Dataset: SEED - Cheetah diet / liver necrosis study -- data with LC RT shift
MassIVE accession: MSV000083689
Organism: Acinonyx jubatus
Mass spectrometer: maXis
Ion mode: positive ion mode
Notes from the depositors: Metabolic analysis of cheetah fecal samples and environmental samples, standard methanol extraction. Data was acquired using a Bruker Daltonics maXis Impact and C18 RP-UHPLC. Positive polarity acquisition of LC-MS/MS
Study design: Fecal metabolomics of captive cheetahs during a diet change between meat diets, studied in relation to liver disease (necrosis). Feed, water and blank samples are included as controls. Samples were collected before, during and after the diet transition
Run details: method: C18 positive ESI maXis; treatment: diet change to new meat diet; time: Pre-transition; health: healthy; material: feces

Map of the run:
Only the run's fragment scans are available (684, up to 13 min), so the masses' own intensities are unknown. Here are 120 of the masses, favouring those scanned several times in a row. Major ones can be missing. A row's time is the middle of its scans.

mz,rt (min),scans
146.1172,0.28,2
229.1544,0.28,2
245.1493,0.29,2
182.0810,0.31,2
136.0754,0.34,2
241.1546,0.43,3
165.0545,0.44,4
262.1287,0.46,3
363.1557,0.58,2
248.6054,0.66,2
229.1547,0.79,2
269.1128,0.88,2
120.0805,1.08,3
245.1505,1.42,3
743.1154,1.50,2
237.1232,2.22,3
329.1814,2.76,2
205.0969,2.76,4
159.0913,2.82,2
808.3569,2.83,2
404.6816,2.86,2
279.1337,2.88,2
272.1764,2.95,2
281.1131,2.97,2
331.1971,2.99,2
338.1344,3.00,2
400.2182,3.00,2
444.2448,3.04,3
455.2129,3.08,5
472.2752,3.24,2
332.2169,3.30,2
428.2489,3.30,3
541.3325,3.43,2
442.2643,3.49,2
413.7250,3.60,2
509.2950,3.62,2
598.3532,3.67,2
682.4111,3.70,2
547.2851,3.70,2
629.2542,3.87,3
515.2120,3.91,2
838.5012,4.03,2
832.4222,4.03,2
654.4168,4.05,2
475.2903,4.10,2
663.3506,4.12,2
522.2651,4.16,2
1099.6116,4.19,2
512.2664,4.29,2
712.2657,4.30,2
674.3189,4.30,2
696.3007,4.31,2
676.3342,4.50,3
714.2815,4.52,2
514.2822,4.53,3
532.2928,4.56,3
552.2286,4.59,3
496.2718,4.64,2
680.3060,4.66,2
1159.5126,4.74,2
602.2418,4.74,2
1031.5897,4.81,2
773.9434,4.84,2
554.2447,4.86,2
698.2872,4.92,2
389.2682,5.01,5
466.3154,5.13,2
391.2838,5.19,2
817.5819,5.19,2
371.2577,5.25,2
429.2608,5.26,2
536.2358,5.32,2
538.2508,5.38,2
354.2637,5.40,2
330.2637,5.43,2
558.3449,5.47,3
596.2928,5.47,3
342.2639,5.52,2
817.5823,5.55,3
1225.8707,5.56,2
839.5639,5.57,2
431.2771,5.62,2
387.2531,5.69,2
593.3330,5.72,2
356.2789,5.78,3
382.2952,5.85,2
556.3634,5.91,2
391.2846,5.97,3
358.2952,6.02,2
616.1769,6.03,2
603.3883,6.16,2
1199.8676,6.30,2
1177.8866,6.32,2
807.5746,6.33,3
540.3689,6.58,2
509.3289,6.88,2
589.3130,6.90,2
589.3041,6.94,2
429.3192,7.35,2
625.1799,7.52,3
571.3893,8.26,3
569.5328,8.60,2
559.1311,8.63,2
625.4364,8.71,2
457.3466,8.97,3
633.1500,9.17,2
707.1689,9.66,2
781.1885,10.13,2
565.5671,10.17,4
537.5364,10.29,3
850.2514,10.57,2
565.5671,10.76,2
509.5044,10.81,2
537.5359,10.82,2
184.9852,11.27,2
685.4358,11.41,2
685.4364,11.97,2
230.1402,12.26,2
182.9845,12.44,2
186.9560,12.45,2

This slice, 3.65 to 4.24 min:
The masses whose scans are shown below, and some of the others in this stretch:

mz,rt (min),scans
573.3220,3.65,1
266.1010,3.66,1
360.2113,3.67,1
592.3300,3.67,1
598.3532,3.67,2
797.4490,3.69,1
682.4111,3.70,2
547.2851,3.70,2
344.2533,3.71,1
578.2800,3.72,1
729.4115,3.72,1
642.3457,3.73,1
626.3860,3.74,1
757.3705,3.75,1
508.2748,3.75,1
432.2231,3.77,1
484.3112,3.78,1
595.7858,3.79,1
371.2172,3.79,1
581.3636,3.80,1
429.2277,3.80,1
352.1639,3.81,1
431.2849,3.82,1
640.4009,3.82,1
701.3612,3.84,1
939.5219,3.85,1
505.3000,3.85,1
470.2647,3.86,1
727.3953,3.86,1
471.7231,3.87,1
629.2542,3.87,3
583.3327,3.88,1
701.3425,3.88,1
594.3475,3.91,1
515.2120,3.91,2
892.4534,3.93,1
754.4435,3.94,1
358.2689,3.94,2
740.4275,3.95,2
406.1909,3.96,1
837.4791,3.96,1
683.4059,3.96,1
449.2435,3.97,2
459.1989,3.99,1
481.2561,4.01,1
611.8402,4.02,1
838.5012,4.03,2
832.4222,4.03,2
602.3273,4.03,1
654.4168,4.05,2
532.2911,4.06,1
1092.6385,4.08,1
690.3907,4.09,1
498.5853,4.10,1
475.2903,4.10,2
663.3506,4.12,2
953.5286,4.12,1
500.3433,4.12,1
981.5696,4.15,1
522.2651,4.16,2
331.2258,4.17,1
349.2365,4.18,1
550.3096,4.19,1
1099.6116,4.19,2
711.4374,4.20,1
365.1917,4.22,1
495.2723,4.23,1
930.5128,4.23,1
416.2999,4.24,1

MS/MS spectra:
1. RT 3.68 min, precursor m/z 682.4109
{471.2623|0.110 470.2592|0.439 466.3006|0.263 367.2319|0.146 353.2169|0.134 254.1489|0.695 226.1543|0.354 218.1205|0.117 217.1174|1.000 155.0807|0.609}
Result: Best ion formula, uncertain: C32H56N7O9+.
Peak assignments: 155.0807 = C7H11N2O2+; 217.1174 = C9H17N2O4+; 226.1543 = C11H20N3O2+; 254.1489 = C12H20N3O3+; 470.2592 = C21H36N5O7+

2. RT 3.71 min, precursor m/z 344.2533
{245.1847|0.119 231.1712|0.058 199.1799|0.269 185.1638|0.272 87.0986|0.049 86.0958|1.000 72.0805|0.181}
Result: [M+H]+ of C17H33N3O4; a weak lead is Val-Leu-Ile, CCC(C)C(NC(=O)C(CC(C)C)NC(=O)C(N)C(C)C)C(=O)O or something close to it.
Peak assignments: 72.0805 = C4H10N+; 86.0958 = C5H12N+; 185.1638 = C10H21N2O+; 199.1799 = C11H23N2O+; 245.1847 = C12H25N2O3+ (C5H9NO lost)

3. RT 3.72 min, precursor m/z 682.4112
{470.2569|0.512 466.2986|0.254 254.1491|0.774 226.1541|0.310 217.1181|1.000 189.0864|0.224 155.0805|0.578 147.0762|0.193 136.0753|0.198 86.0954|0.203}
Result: Best ion formula, uncertain: C32H56N7O9+.
Peak assignments: 86.0954 = C5H12N+; 136.0753 = C8H10NO+; 147.0762 = C5H11N2O3+; 155.0805 = C7H11N2O2+; 189.0864 = C7H13N2O4+; 217.1181 = C9H17N2O4+; 226.1541 = C11H20N3O2+; 254.1491 = C12H20N3O3+; 470.2569 = C16H36N7O9+

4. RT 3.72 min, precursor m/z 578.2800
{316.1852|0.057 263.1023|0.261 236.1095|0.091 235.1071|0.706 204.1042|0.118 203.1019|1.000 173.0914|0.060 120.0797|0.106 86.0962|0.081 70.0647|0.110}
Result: Ion C27H40N5O9+, likely [M+H]+ of C27H39N5O9; structure open.
Peak assignments: 70.0647 = C4H8N+; 86.0962 = C5H12N+; 120.0797 = C8H10N+; 173.0914 = C7H13N2O3+; 203.1019 = C8H15N2O4+; 235.1071 = C12H15N2O3+; 263.1023 = C13H15N2O4+; 316.1852 = C14H26N3O5+
Chance of each structure for C27H39N5O9 [M+H]+: CC(C)CC(NC(=O)C(Cc1ccccc1)NC(=O)C(N)CC(=O)O)C(=O)N1CCCC1C(=O)NC(CO)C(=O)O (in silico), p=11%; CCC(C)C(NC(=O)C(Cc1ccccc1)NC(=O)C(N)CC(=O)O)C(=O)N1CCCC1C(=O)NC(CO)C(=O)O (in silico), p=7%; not listed, p=82%

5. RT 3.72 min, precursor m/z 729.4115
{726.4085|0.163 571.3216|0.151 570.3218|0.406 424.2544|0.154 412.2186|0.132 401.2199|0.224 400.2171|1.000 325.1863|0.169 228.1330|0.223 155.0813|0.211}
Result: By mass alone: 155.0813 C7H11N2O2+.

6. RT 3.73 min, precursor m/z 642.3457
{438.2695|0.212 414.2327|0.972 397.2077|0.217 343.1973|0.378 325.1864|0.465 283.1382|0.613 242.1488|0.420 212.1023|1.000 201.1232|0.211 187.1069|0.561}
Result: Ion C28H48N7O10+, likely [M+H]+ of C28H47N7O10; structure open.
Peak assignments: 187.1069 = C8H15N2O3+; 201.1232 = C9H17N2O3+; 212.1023 = C9H14N3O3+; 242.1488 = C11H20N3O3+

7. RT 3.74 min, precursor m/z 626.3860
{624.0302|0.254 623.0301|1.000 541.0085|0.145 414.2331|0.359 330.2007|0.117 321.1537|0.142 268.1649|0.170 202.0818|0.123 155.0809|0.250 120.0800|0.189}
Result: By mass alone: 120.0800 C8H10N+.

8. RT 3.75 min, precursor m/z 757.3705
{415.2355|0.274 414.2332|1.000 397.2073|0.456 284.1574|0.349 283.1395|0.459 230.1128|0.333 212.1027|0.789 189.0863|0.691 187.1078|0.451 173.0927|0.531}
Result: No confident match or formula.

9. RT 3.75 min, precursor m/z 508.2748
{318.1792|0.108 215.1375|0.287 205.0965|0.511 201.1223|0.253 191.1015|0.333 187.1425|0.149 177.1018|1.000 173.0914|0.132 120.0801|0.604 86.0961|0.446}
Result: Ion C24H38N5O7+, likely [M+H]+ of C24H37N5O7; structure open.
Peak assignments: 86.0961 = C5H12N+; 120.0801 = C8H10N+; 173.0914 = C7H13N2O3+; 177.1018 = C10H13N2O+; 191.1015 = C7H15N2O4+; 201.1223 = C9H17N2O3+; 205.0965 = C11H13N2O2+; 318.1792 = C17H24N3O3+

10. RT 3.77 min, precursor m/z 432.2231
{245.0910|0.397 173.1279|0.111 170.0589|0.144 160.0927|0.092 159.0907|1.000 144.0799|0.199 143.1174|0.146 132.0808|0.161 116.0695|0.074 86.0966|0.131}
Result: Ion C21H30N5O5+, likely [M+H]+ of C21H29N5O5; structure open. Class: Polypeptides.
Peak assignments: 86.0966 = C5H12N+; 116.0695 = C5H10NO2+; 132.0808 = C9H10N+; 143.1174 = C7H15N2O+; 144.0799 = C10H10N+; 159.0907 = C10H11N2+; 170.0589 = C11H8NO+; 173.1279 = C8H17N2O2+; 245.0910 = C13H13N2O3+

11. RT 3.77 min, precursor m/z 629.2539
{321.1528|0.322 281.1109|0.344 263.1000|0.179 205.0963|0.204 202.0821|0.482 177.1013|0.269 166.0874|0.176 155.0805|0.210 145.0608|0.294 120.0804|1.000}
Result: By mass alone: 145.0608 C5H9N2O3+, 120.0804 C8H10N+.

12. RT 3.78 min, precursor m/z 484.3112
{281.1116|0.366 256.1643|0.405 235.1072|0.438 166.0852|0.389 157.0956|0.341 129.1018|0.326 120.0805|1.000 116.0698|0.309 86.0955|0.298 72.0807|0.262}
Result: By mass alone: 120.0805 C8H10N+, 116.0698 C5H10NO2+, 86.0955 C5H12N+, 72.0807 C4H10N+.

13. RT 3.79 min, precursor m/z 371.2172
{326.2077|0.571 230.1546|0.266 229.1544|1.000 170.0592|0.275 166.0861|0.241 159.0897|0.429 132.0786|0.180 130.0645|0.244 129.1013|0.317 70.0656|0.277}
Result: By mass alone: 130.0645 C9H8N+, 70.0656 C4H8N+.

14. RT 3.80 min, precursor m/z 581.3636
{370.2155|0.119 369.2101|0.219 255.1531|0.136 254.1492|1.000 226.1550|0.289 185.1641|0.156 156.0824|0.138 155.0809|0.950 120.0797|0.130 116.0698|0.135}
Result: Ion C28H49N6O7+, likely [M+H]+ of C28H48N6O7; structure open. Class: Polypeptides.
Peak assignments: 116.0698 = C5H10NO2+; 120.0797 = C8H10N+; 155.0809 = C7H11N2O2+; 185.1641 = C10H21N2O+; 226.1550 = C11H20N3O2+; 254.1492 = C12H20N3O3+; 369.2101 = C12H29N6O7+

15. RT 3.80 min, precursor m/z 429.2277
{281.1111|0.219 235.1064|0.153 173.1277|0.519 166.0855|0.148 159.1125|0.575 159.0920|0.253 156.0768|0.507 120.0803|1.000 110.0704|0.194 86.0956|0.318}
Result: By mass alone: 159.1125 C7H15N2O2+, 120.0803 C8H10N+, 110.0704 C5H8N3+, 86.0956 C5H12N+.

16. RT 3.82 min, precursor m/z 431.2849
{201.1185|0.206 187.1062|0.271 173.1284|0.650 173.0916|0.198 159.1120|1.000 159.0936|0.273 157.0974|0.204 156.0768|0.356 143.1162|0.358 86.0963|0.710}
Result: By mass alone: 173.1284 C8H17N2O2+, 173.0916 C7H13N2O3+, 86.0963 C5H12N+.

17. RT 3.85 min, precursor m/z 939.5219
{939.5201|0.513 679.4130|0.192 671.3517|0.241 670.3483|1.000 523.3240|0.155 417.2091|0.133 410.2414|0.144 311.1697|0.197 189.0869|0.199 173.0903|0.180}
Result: Best ion formula, uncertain: C52H71N6O10+. Another ion of the same compound would help confirm this.
Peak assignments: 189.0869 = C7H13N2O4+; 417.2091 = C16H29N6O7+; 939.5201 = C52H71N6O10+ (precursor)

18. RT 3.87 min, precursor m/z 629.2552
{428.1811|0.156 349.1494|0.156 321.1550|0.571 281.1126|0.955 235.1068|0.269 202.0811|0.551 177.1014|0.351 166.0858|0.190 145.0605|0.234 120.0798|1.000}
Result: Candidate ion formulas, none certain: C29H37N6O10+ 0.20. By mass alone: 145.0605 C5H9N2O3+, 120.0798 C8H10N+.

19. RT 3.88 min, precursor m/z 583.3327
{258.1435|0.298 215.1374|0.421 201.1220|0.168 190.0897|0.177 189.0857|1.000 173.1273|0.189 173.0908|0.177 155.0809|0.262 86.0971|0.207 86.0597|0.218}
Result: By mass alone: 86.0971 C5H12N+, 86.0597 C4H8NO+.

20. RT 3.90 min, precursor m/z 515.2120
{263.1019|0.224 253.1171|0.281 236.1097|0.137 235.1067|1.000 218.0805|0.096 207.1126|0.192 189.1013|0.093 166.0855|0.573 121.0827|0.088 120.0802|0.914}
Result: Ion C25H31N4O8+, likely [M+H]+ of C25H30N4O8; structure open. Class: Polypeptides.
Peak assignments: 120.0802 = C8H10N+; 166.0855 = C9H12NO2+; 189.1013 = C11H13N2O+; 207.1126 = C11H15N2O2+; 218.0805 = C12H12NO3+; 235.1067 = C12H15N2O3+; 253.1171 = C12H17N2O4+; 263.1019 = C13H15N2O4+
Chance of each structure for C25H30N4O8 [M+H]+: NC(CC(=O)O)C(=O)NC(Cc1ccccc1)C(=O)NC(CO)C(=O)NC(Cc1ccccc1)C(=O)O (in silico), p=17%; NC(Cc1ccccc1)C(=O)NC(CC(=O)O)C(=O)NC(CO)C(=O)NC(Cc1ccccc1)C(=O)O (in silico), p=5%; not listed, p=78%

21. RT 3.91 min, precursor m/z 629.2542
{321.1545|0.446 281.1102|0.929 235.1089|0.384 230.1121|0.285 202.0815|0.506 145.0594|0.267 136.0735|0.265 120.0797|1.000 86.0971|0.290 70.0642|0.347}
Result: By mass alone: 70.0642 C4H8N+.

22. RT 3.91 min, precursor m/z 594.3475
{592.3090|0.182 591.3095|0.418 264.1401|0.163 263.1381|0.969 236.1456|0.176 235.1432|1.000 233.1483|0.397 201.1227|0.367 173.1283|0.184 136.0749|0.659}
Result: Ion C29H48N5O8+, likely [M+H]+ of C29H47N5O8; structure open.
Peak assignments: 136.0749 = C8H10NO+; 173.1283 = C8H17N2O2+; 201.1227 = C9H17N2O3+; 233.1483 = C10H21N2O4+; 235.1432 = C13H19N2O2+; 263.1381 = C14H19N2O3+

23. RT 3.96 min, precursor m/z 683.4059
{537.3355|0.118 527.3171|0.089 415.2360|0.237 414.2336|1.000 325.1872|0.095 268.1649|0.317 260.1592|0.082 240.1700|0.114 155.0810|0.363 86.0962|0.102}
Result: Ion C31H55N8O9+, likely [M+H]+ of C31H54N8O9; structure open. Class: Polypeptides.
Peak assignments: 86.0962 = C5H12N+; 155.0810 = C7H11N2O2+; 240.1700 = C12H22N3O2+; 260.1592 = C11H22N3O4+; 268.1649 = C13H22N3O3+; 414.2336 = C18H32N5O6+; 527.3171 = C24H43N6O7+; 537.3355 = C21H45N8O8+

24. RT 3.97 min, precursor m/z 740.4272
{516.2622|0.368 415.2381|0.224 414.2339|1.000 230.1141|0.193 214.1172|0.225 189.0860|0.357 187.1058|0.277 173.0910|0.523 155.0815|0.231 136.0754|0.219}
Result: By mass alone: 173.0910 C7H13N2O3+, 155.0815 C7H11N2O2+, 136.0754 C8H10NO+.

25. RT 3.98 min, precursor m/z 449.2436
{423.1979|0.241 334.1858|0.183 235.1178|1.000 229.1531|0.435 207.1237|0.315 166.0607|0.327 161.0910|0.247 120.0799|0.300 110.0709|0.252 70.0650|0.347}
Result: Reads as magnesium adduct ion (MgC17H37N4O8+).

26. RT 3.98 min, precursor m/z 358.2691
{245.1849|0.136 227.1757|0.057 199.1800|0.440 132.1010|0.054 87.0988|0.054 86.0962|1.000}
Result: Ion C18H36N3O4+, likely [M+H]+ of C18H35N3O4; structure open.
Peak assignments: 86.0962 = C5H12N+; 132.1010 = C6H14NO2+; 199.1800 = C11H23N2O+; 227.1757 = C12H23N2O2+; 245.1849 = C12H25N2O3+
Chance of each structure for C18H35N3O4 [M+H]+: Leu-leu-leu, CC(C)CC(N)C(=O)NC(CC(C)C)C(=O)NC(CC(C)C)C(=O)O, p=15%; Ile-Ile-Ile, CCC(C)C(N)C(=O)NC(C(=O)NC(C(=O)O)C(C)CC)C(C)CC, p=4%; not listed, p=81%

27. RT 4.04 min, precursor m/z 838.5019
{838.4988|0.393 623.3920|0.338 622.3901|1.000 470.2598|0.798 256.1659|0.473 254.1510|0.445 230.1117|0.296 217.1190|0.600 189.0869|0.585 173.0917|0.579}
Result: By mass alone: 173.0917 C7H13N2O3+.

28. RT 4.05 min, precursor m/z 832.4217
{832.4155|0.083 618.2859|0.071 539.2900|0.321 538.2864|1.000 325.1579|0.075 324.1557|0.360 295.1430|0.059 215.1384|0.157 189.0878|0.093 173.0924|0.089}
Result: Ion C43H58N7O10+, likely [M+H]+ of C43H57N7O10; structure open. Class: Carboxylic acids and derivatives.
Peak assignments: 173.0924 = C7H13N2O3+; 189.0878 = C8H9N6+; 215.1384 = C10H19N2O3+; 295.1430 = C18H19N2O2+; 538.2864 = C25H40N5O8+; 618.2859 = C28H40N7O9+; 832.4155 = C43H58N7O10+ (precursor)
Chance of each structure for C43H57N7O10 [M+H]+: CC(C)C(NC(=O)C1CCCN1C(=O)C(CCC(=O)O)NC(=O)C1CCCN1C(=O)C1CCCN1C(=O)C(Cc1ccccc1)NC(=O)C(N)Cc1ccccc1)C(=O)O (in silico), p=18%; not listed, p=82%

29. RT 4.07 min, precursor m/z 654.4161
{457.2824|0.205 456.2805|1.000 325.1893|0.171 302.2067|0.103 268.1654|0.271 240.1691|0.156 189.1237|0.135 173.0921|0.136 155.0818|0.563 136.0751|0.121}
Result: By mass alone: 173.0921 C7H13N2O3+.

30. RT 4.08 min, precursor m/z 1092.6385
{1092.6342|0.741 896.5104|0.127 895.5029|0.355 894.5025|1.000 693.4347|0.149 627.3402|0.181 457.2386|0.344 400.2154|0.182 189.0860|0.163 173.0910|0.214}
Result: By mass alone: 173.0910 C7H13N2O3+.

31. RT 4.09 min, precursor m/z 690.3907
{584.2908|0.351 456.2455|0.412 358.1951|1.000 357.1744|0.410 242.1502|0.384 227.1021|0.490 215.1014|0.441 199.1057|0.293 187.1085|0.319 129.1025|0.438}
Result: By mass alone: 129.1025 C6H13N2O+.

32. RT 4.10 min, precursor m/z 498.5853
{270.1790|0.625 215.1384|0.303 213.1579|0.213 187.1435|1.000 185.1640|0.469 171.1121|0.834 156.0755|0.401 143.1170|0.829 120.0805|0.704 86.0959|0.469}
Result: By mass alone: 120.0805 C8H10N+, 86.0959 C5H12N+.

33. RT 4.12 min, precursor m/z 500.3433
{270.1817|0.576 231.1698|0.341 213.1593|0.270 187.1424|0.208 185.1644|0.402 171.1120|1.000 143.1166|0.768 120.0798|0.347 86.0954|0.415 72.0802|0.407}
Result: Ion C24H46N5O6+, likely [M+H]+ of C24H45N5O6; structure open. This scan alone may not settle the call.
Peak assignments: 72.0802 = C4H10N+; 86.0954 = C5H12N+; 120.0798 = C8H10N+; 171.1120 = C8H15N2O2+; 185.1644 = C10H21N2O+; 213.1593 = C11H21N2O2+; 231.1698 = C11H23N2O3+; 270.1817 = C13H24N3O3+

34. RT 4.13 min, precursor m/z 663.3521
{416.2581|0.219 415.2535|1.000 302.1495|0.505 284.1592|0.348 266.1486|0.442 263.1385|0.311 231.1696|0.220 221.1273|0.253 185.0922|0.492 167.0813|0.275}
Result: [M+H]+ of C35H46N6O7; a weak lead is Tynorphin, CC(C)C(N)C(=O)NC(C(=O)NC(Cc1ccc(O)cc1)C(=O)N1CCCC1C(=O)NC(Cc1c[nH]c2ccccc12)C(=O)O)C(C)C or something close to it. Class: Polypeptides. This scan alone may not settle the call.
Peak assignments: 167.0813 = C8H11N2O2+; 185.0922 = C8H13N2O3+; 221.1273 = C12H17N2O2+; 231.1696 = C11H23N2O3+; 263.1385 = C14H19N2O3+; 266.1486 = C13H20N3O3+; 284.1592 = C13H22N3O4+; 302.1495 = C16H20N3O3+; 415.2535 = C19H35N4O6+

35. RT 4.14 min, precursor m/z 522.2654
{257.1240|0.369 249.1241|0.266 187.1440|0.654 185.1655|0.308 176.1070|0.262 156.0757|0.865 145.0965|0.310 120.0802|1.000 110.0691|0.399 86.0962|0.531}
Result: By mass alone: 145.0965 C6H13N2O2+, 120.0802 C8H10N+, 86.0962 C5H12N+.

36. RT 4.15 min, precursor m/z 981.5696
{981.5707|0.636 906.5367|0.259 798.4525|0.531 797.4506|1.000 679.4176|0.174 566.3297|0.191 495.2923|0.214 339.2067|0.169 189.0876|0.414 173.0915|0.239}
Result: Losses from the precursor: C2H5NO2 to 906.5367. By mass alone: 173.0915 C7H13N2O3+.

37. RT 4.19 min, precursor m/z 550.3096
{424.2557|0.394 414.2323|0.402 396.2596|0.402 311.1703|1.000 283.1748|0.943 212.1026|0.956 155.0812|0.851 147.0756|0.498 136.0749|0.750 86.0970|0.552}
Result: By mass alone: 155.0812 C7H11N2O2+, 147.0756 C5H11N2O3+, 86.0970 C5H12N+.

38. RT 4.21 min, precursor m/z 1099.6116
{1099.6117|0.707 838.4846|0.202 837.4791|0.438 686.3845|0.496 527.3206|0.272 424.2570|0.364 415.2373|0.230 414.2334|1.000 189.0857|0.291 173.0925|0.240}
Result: Unassigned.

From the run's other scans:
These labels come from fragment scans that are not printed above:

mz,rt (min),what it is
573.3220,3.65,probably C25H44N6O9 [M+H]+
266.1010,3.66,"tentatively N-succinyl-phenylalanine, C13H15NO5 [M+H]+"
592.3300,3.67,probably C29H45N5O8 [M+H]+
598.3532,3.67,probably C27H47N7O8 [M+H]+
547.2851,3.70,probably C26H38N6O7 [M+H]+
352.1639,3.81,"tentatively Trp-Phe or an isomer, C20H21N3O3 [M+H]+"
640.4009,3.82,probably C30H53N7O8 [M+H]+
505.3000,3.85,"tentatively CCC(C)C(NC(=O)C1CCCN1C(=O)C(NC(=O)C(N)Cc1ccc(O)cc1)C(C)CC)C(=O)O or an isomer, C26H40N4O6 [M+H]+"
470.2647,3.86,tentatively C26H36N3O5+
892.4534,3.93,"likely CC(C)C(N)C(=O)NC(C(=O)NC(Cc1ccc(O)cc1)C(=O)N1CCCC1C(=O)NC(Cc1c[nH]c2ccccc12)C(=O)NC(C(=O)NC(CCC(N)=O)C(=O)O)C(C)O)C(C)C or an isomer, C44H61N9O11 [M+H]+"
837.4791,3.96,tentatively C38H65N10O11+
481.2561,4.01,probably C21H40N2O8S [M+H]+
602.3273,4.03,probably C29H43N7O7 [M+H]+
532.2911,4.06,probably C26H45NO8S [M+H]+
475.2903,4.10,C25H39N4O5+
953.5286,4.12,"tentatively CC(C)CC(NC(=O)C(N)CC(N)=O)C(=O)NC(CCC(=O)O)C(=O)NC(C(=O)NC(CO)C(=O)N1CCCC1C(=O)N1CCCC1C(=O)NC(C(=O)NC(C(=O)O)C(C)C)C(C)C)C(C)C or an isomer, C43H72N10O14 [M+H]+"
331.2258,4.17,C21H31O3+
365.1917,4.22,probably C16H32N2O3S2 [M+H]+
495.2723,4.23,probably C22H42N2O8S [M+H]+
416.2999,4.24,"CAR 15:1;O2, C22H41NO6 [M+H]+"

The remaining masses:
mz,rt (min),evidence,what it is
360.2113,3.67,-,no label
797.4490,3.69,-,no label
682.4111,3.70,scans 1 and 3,tentatively C32H56N7O9+
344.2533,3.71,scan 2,"tentatively Val-Leu-Ile or an isomer, C17H33N3O4 [M+H]+"
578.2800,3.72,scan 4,probably C27H39N5O9 [M+H]+
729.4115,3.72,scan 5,no label
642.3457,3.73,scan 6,probably C28H47N7O10 [M+H]+
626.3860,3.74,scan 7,no label
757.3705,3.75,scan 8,no label
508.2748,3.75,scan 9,probably C24H37N5O7 [M+H]+
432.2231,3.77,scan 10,probably C21H29N5O5 [M+H]+
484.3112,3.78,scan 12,no label
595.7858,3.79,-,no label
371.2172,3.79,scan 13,no label
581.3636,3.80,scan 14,probably C28H48N6O7 [M+H]+
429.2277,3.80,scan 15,no label
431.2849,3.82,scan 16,no label
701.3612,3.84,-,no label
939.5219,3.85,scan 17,tentatively C52H71N6O10+
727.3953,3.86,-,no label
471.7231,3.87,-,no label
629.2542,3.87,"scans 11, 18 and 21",no label
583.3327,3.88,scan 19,no label
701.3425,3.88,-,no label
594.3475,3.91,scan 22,probably C29H47N5O8 [M+H]+
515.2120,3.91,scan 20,probably C25H30N4O8 [M+H]+
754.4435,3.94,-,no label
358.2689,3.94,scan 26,probably C18H35N3O4 [M+H]+
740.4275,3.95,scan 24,no label
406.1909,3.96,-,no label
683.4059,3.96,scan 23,probably C31H54N8O9 [M+H]+
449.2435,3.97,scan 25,probably a magnesium adduct ion
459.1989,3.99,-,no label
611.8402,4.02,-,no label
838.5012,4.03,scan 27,no label
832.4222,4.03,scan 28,probably C43H57N7O10 [M+H]+
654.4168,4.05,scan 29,no label
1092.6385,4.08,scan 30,no label
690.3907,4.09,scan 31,no label
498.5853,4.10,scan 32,no label
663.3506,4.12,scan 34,"tentatively Tynorphin or an isomer, C35H46N6O7 [M+H]+"
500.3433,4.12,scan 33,probably C24H45N5O6 [M+H]+
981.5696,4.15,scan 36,no label
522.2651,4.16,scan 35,no label
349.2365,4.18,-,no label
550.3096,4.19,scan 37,no label
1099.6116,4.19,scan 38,no label
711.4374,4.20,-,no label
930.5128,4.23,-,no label